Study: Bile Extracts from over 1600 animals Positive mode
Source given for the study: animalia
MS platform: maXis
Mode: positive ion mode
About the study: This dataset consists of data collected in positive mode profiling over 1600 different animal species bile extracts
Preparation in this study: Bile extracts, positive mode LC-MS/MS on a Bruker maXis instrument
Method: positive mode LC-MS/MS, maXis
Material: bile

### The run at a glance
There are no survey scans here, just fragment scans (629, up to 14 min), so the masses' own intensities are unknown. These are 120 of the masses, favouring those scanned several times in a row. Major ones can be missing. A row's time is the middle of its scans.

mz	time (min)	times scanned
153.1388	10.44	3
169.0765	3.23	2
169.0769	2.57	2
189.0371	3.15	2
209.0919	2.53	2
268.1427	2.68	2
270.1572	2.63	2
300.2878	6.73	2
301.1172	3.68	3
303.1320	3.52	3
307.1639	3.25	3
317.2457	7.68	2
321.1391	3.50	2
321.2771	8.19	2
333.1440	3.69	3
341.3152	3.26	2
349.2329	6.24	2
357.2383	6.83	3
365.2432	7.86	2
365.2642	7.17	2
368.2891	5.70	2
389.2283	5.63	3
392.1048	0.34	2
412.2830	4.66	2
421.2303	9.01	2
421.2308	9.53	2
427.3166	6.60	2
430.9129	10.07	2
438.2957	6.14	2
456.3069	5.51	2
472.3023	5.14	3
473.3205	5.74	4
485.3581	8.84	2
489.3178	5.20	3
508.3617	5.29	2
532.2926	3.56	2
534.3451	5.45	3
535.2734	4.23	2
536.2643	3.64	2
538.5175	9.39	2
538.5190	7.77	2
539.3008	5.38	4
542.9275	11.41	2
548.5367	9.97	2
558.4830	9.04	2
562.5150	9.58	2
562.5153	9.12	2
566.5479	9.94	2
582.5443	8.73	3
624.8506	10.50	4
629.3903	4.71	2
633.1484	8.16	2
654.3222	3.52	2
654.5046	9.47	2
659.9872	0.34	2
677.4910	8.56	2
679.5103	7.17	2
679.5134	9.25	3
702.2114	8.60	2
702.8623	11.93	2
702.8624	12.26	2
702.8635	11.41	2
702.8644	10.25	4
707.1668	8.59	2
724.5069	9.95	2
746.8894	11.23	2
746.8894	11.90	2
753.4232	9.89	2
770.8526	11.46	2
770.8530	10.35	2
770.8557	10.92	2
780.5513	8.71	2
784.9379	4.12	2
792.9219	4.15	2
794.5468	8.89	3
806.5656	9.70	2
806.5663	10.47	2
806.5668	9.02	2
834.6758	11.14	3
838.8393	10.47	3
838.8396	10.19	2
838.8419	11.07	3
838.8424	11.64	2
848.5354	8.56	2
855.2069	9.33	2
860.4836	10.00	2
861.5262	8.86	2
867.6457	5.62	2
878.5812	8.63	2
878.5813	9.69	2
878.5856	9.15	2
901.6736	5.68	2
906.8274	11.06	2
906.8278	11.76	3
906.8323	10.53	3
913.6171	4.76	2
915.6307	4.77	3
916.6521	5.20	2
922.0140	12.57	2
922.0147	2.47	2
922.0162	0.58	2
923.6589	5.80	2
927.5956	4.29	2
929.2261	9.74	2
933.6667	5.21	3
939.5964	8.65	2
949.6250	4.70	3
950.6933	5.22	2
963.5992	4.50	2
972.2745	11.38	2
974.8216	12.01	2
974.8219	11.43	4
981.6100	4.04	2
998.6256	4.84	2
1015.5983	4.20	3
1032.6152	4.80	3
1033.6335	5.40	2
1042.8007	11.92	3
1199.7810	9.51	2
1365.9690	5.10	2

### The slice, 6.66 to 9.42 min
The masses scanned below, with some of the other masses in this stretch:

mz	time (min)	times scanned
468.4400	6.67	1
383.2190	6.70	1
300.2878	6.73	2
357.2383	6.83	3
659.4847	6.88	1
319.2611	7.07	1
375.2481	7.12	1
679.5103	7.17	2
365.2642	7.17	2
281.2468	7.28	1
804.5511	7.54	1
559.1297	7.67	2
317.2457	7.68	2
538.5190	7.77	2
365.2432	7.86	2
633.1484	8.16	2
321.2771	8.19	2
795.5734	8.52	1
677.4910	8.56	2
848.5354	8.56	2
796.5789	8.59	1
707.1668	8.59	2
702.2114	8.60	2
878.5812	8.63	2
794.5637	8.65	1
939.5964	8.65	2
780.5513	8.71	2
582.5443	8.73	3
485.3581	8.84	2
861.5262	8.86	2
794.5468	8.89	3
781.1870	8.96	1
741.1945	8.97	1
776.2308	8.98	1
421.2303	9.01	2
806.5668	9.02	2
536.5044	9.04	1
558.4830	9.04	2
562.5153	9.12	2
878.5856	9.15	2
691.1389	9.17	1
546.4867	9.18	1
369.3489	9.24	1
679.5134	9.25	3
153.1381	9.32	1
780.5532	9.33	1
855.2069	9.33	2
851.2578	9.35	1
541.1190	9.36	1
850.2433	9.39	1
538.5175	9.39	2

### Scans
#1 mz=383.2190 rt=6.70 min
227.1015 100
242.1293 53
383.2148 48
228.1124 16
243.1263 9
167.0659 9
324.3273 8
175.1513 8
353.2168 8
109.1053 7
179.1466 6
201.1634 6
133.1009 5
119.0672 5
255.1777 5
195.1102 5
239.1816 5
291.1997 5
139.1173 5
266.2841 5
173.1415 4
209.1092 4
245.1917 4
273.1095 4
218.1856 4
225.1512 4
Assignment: Ion formula probably C22H32NaO4+. This ion alone may not settle the call.

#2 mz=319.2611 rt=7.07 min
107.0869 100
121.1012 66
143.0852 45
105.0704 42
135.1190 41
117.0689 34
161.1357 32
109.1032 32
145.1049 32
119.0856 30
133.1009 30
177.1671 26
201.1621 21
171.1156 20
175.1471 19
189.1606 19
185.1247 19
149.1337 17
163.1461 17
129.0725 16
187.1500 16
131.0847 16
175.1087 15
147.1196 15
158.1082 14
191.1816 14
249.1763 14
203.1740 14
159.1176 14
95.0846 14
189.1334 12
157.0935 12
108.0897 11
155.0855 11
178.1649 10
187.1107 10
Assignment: The ion is C21H35O2+.

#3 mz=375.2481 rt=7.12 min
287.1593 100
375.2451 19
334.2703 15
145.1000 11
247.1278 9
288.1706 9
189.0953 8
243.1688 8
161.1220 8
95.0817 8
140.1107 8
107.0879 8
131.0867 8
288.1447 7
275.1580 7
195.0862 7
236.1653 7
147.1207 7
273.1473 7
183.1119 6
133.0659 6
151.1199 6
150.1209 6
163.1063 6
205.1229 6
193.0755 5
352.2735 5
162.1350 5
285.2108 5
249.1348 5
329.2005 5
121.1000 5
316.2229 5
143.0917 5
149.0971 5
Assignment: Small ions: 163.1063 C6H15N2O3+, 149.0971 C10H13O+, 143.0917 C5H11N4O+. Candidate ion formulas, none certain: C18H35N2O6+ 0.21.

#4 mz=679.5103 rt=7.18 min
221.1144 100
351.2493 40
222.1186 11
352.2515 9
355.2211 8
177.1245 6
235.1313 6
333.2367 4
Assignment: Candidate ion formulas, none certain: C35H71N2O10+ 0.18.

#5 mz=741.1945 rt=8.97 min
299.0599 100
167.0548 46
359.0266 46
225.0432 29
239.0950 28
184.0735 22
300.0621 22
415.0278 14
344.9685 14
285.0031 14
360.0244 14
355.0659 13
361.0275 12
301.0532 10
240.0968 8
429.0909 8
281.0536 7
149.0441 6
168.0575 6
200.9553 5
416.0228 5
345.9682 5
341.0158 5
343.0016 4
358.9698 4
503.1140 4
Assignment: Reads as siloxane background ion. Estimated probability 0.95.

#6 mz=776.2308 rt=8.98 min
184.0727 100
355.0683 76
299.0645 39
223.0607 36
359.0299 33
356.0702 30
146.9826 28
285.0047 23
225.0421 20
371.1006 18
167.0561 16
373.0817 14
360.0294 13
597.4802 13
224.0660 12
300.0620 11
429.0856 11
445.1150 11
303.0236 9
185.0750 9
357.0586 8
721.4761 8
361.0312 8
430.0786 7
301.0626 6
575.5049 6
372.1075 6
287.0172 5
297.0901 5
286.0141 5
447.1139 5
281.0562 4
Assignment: Reads as siloxane background ion. This scan alone may not settle the call. Estimated probability 0.93.

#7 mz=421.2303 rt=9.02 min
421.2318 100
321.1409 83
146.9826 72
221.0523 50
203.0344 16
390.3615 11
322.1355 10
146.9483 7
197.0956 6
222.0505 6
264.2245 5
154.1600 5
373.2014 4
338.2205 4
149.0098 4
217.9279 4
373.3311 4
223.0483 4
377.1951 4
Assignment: Tentatively Tri(butoxyethyl)phosphate, CCCCOCCOP(=O)(OCCOCCCC)OCCOCCCC (C18H39O7P, [M+Na]+). Estimated probability 0.64.
Fragment ions:
  146.9826 C2H5NaO4P+
  321.1409 C12H27NaO6P+
  421.2318 C18H39NaO7P+ precursor
Possible structures for C18H39O7P [M+Na]+ (probability):
  0.69 Tri(butoxyethyl)phosphate, CCCCOCCOP(=O)(OCCOCCCC)OCCOCCCC
  0.31 something else

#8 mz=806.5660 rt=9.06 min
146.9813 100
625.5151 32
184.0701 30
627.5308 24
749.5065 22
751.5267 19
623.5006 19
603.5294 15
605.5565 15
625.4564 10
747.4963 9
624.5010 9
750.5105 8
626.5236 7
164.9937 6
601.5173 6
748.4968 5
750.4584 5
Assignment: Ion formula probably C46H81NO8P+. Estimated probability 0.63.
Fragment ions:
  164.9937 C4H6O5P+
  601.5173 C39H69O4+
  747.4963 C43H72O8P+
  749.5065 C43H74O8P+
  751.5267 C43H76O8P+

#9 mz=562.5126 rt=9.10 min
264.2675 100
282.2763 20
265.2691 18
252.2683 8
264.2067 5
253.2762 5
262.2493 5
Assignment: A weak lead: Cer 36:3;O2, C36H67NO3, [M+H]+. Estimated probability 0.56.
Fragment ions:
  252.2683 C17H34N+
  264.2675 C18H34N+

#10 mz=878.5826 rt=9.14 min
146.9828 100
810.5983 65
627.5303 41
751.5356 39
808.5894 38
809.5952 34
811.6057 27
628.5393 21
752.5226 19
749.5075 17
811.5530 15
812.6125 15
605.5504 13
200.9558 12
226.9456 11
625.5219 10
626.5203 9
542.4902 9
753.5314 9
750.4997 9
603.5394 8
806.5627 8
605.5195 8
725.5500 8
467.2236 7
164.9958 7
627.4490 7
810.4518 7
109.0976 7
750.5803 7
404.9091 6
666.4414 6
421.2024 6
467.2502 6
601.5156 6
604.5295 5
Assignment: Ion formula probably C47H86NNaO10P+. This ion alone may not settle the call. Estimated probability 0.51.
Fragment ions:
  200.9558 C4H3NaO6P+
  626.5203 C35H74NNaO4P+
  666.4414 C35H66NNaO7P+
  750.4997 C40H74NNaO8P+
  811.5530 C45H80O10P+

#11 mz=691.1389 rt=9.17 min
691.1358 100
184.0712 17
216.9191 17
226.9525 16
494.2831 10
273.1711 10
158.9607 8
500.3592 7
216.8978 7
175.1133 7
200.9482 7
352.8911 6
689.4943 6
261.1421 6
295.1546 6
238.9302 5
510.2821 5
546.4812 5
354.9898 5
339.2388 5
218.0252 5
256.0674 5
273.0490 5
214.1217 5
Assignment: Reads as inorganic or metal-containing ion. This scan alone may not settle the call. Estimated probability 0.78.

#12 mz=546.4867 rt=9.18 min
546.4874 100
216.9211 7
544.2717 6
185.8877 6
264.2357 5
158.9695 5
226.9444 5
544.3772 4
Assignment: Ion formula probably C33H65NNaO3+. This scan alone may not settle the call.

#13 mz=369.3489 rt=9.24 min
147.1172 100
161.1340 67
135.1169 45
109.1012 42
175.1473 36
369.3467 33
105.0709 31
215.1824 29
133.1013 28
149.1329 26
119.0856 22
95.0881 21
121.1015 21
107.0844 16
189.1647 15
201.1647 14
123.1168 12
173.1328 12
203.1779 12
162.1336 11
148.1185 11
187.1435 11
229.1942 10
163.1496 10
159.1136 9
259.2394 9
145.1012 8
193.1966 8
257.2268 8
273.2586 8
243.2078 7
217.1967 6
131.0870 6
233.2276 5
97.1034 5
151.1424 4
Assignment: Likely formula C27H48O2 ([M+H-2H2O]+, ion C27H45+). Estimated probability 0.83.
Fragment ions:
  105.0709 C8H9+
  107.0844 C8H11+
  109.1012 C8H13+
  119.0856 C9H11+
  121.1015 C9H13+
  123.1168 C9H15+
  133.1013 C10H13+
  135.1169 C10H15+
  145.1012 C11H13+
  147.1172 C11H15+
  149.1329 C11H17+
  173.1328 C13H17+
  175.1473 C13H19+
  189.1647 C14H21+
  201.1647 C15H21+
  203.1779 C15H23+
  229.1942 C17H25+
  233.2276 C17H29+
  257.2268 C19H29+
  273.2586 C20H33+
Possible structures for C27H48O2 [M+H-2H2O]+ (probability):
  0.13 5-beta-cholestan-3-beta,6-beta-diol, CC(C)CCCC(C)C1CCC2C3CC(O)C4CC(O)CCC4(C)C3CCC12C
  0.06 CC(C)CCCC(C)C1CCC2C3CCC4CC(O)CC(O)C4(C)C3CCC12C
  0.05 5beta-cholestane-3alpha,7alpha-diol, CC(C)CCCC(C)C1CCC2C3C(O)CC4CC(O)CCC4(C)C3CCC12C
  0.05 5alpha-Hydroxycholesterol, CC(C)CCCC(C)C1CCC2C3CCC4(O)CC(O)CCC4(C)C3CCC12C
  0.71 something else

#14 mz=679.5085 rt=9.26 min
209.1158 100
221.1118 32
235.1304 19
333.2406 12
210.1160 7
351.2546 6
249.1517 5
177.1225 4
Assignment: Candidate ion formulas, none certain: C35H71N2O10+ 0.11.

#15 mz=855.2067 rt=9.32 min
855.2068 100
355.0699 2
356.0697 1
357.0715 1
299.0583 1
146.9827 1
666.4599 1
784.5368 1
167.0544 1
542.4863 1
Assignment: Reads as siloxane background ion. Estimated probability 0.95.

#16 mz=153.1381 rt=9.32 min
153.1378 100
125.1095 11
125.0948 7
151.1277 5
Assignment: The ion is C9H17N2+.

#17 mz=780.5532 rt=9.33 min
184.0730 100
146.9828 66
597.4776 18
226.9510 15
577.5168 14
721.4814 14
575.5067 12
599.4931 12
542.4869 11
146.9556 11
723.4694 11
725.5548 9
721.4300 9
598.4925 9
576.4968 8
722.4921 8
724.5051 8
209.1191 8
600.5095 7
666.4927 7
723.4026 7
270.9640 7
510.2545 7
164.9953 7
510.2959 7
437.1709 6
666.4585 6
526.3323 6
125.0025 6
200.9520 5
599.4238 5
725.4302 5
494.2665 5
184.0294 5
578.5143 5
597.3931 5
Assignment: Likely formula C44H78NO8P ([M+H]+, ion C44H79NO8P+). Estimated probability 0.84.
Fragment ions:
  146.9828 C4H4O4P+
  164.9953 C4H6O5P+
  184.0730 C5H15NO4P+
  494.2665 C26H41NO6P+
  510.2959 C27H45NO6P+
  526.3323 C28H49NO6P+
  576.4968 C36H66NO4+
  577.5168 C37H69O4+
  578.5143 C36H68NO4+
  597.3931 C33H58O7P+
  598.4925 C35H69NO4P+
  666.4585 C41H65NO4P+
  721.4814 C41H70O8P+

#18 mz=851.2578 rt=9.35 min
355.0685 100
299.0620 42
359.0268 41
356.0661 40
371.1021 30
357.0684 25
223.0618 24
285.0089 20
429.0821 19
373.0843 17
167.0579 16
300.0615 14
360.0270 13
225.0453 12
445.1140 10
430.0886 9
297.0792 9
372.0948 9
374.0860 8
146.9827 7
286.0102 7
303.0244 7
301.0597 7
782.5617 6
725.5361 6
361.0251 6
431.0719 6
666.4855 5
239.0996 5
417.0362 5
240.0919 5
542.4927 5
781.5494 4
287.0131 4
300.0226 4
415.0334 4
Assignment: Reads as siloxane background ion. Estimated probability 0.95.

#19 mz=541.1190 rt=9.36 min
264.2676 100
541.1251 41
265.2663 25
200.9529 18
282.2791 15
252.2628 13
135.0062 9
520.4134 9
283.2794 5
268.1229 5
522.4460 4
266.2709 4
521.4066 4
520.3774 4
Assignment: Reads as siloxane background ion. This scan alone may not settle the call. Estimated probability 0.93.

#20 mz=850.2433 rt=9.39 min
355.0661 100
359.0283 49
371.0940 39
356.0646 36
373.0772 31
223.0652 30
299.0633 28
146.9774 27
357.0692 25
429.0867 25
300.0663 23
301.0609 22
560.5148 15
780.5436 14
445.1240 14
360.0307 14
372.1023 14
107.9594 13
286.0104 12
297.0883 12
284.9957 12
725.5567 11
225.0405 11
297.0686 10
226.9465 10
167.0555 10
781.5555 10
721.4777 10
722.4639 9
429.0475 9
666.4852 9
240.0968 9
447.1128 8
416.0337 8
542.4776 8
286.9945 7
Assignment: Reads as siloxane background ion. This scan alone may not settle the call. Estimated probability 0.92.

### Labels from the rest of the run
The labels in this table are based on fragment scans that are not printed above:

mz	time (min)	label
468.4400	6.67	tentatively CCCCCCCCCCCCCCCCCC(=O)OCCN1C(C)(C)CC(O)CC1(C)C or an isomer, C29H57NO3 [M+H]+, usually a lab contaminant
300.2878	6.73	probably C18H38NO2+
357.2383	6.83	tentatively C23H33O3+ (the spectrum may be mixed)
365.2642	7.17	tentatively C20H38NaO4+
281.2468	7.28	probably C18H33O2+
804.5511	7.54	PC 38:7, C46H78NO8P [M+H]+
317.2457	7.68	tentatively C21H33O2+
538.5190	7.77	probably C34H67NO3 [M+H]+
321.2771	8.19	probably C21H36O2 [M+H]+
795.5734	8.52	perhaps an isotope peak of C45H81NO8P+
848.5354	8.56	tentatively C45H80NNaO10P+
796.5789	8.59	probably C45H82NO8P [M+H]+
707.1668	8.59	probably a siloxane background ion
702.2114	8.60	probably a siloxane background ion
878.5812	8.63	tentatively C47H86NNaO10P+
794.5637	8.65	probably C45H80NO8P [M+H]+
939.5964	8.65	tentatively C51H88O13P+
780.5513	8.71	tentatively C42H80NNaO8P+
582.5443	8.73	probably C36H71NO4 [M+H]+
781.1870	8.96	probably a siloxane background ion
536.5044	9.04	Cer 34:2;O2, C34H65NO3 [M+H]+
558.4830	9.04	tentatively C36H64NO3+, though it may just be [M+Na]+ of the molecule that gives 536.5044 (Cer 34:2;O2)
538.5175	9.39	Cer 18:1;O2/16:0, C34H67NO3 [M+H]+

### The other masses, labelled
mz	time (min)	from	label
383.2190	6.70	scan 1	tentatively C22H32NaO4+
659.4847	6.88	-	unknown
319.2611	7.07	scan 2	probably C21H35O2+
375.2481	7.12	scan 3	unknown
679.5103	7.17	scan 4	unknown
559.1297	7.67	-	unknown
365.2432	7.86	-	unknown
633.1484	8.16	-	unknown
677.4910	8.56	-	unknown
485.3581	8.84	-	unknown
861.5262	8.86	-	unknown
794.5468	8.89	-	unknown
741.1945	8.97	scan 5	probably a siloxane background ion
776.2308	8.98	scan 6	probably a siloxane background ion
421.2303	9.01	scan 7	tentatively Tri(butoxyethyl)phosphate, C18H39O7P [M+Na]+, usually a lab contaminant
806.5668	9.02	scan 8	tentatively C46H81NO8P+
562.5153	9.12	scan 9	tentatively Cer 36:3;O2, C36H67NO3 [M+H]+
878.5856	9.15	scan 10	tentatively C47H86NNaO10P+
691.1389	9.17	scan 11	probably an inorganic or metal-containing ion
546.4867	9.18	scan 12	tentatively C33H65NNaO3+
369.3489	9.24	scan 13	probably C27H48O2 [M+H-2H2O]+
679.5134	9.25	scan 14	unknown
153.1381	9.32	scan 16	probably C9H17N2+
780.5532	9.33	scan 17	probably C44H78NO8P [M+H]+
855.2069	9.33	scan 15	probably a siloxane background ion
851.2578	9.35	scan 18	probably a siloxane background ion
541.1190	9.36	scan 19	probably a siloxane background ion
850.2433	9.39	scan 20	probably a siloxane background ion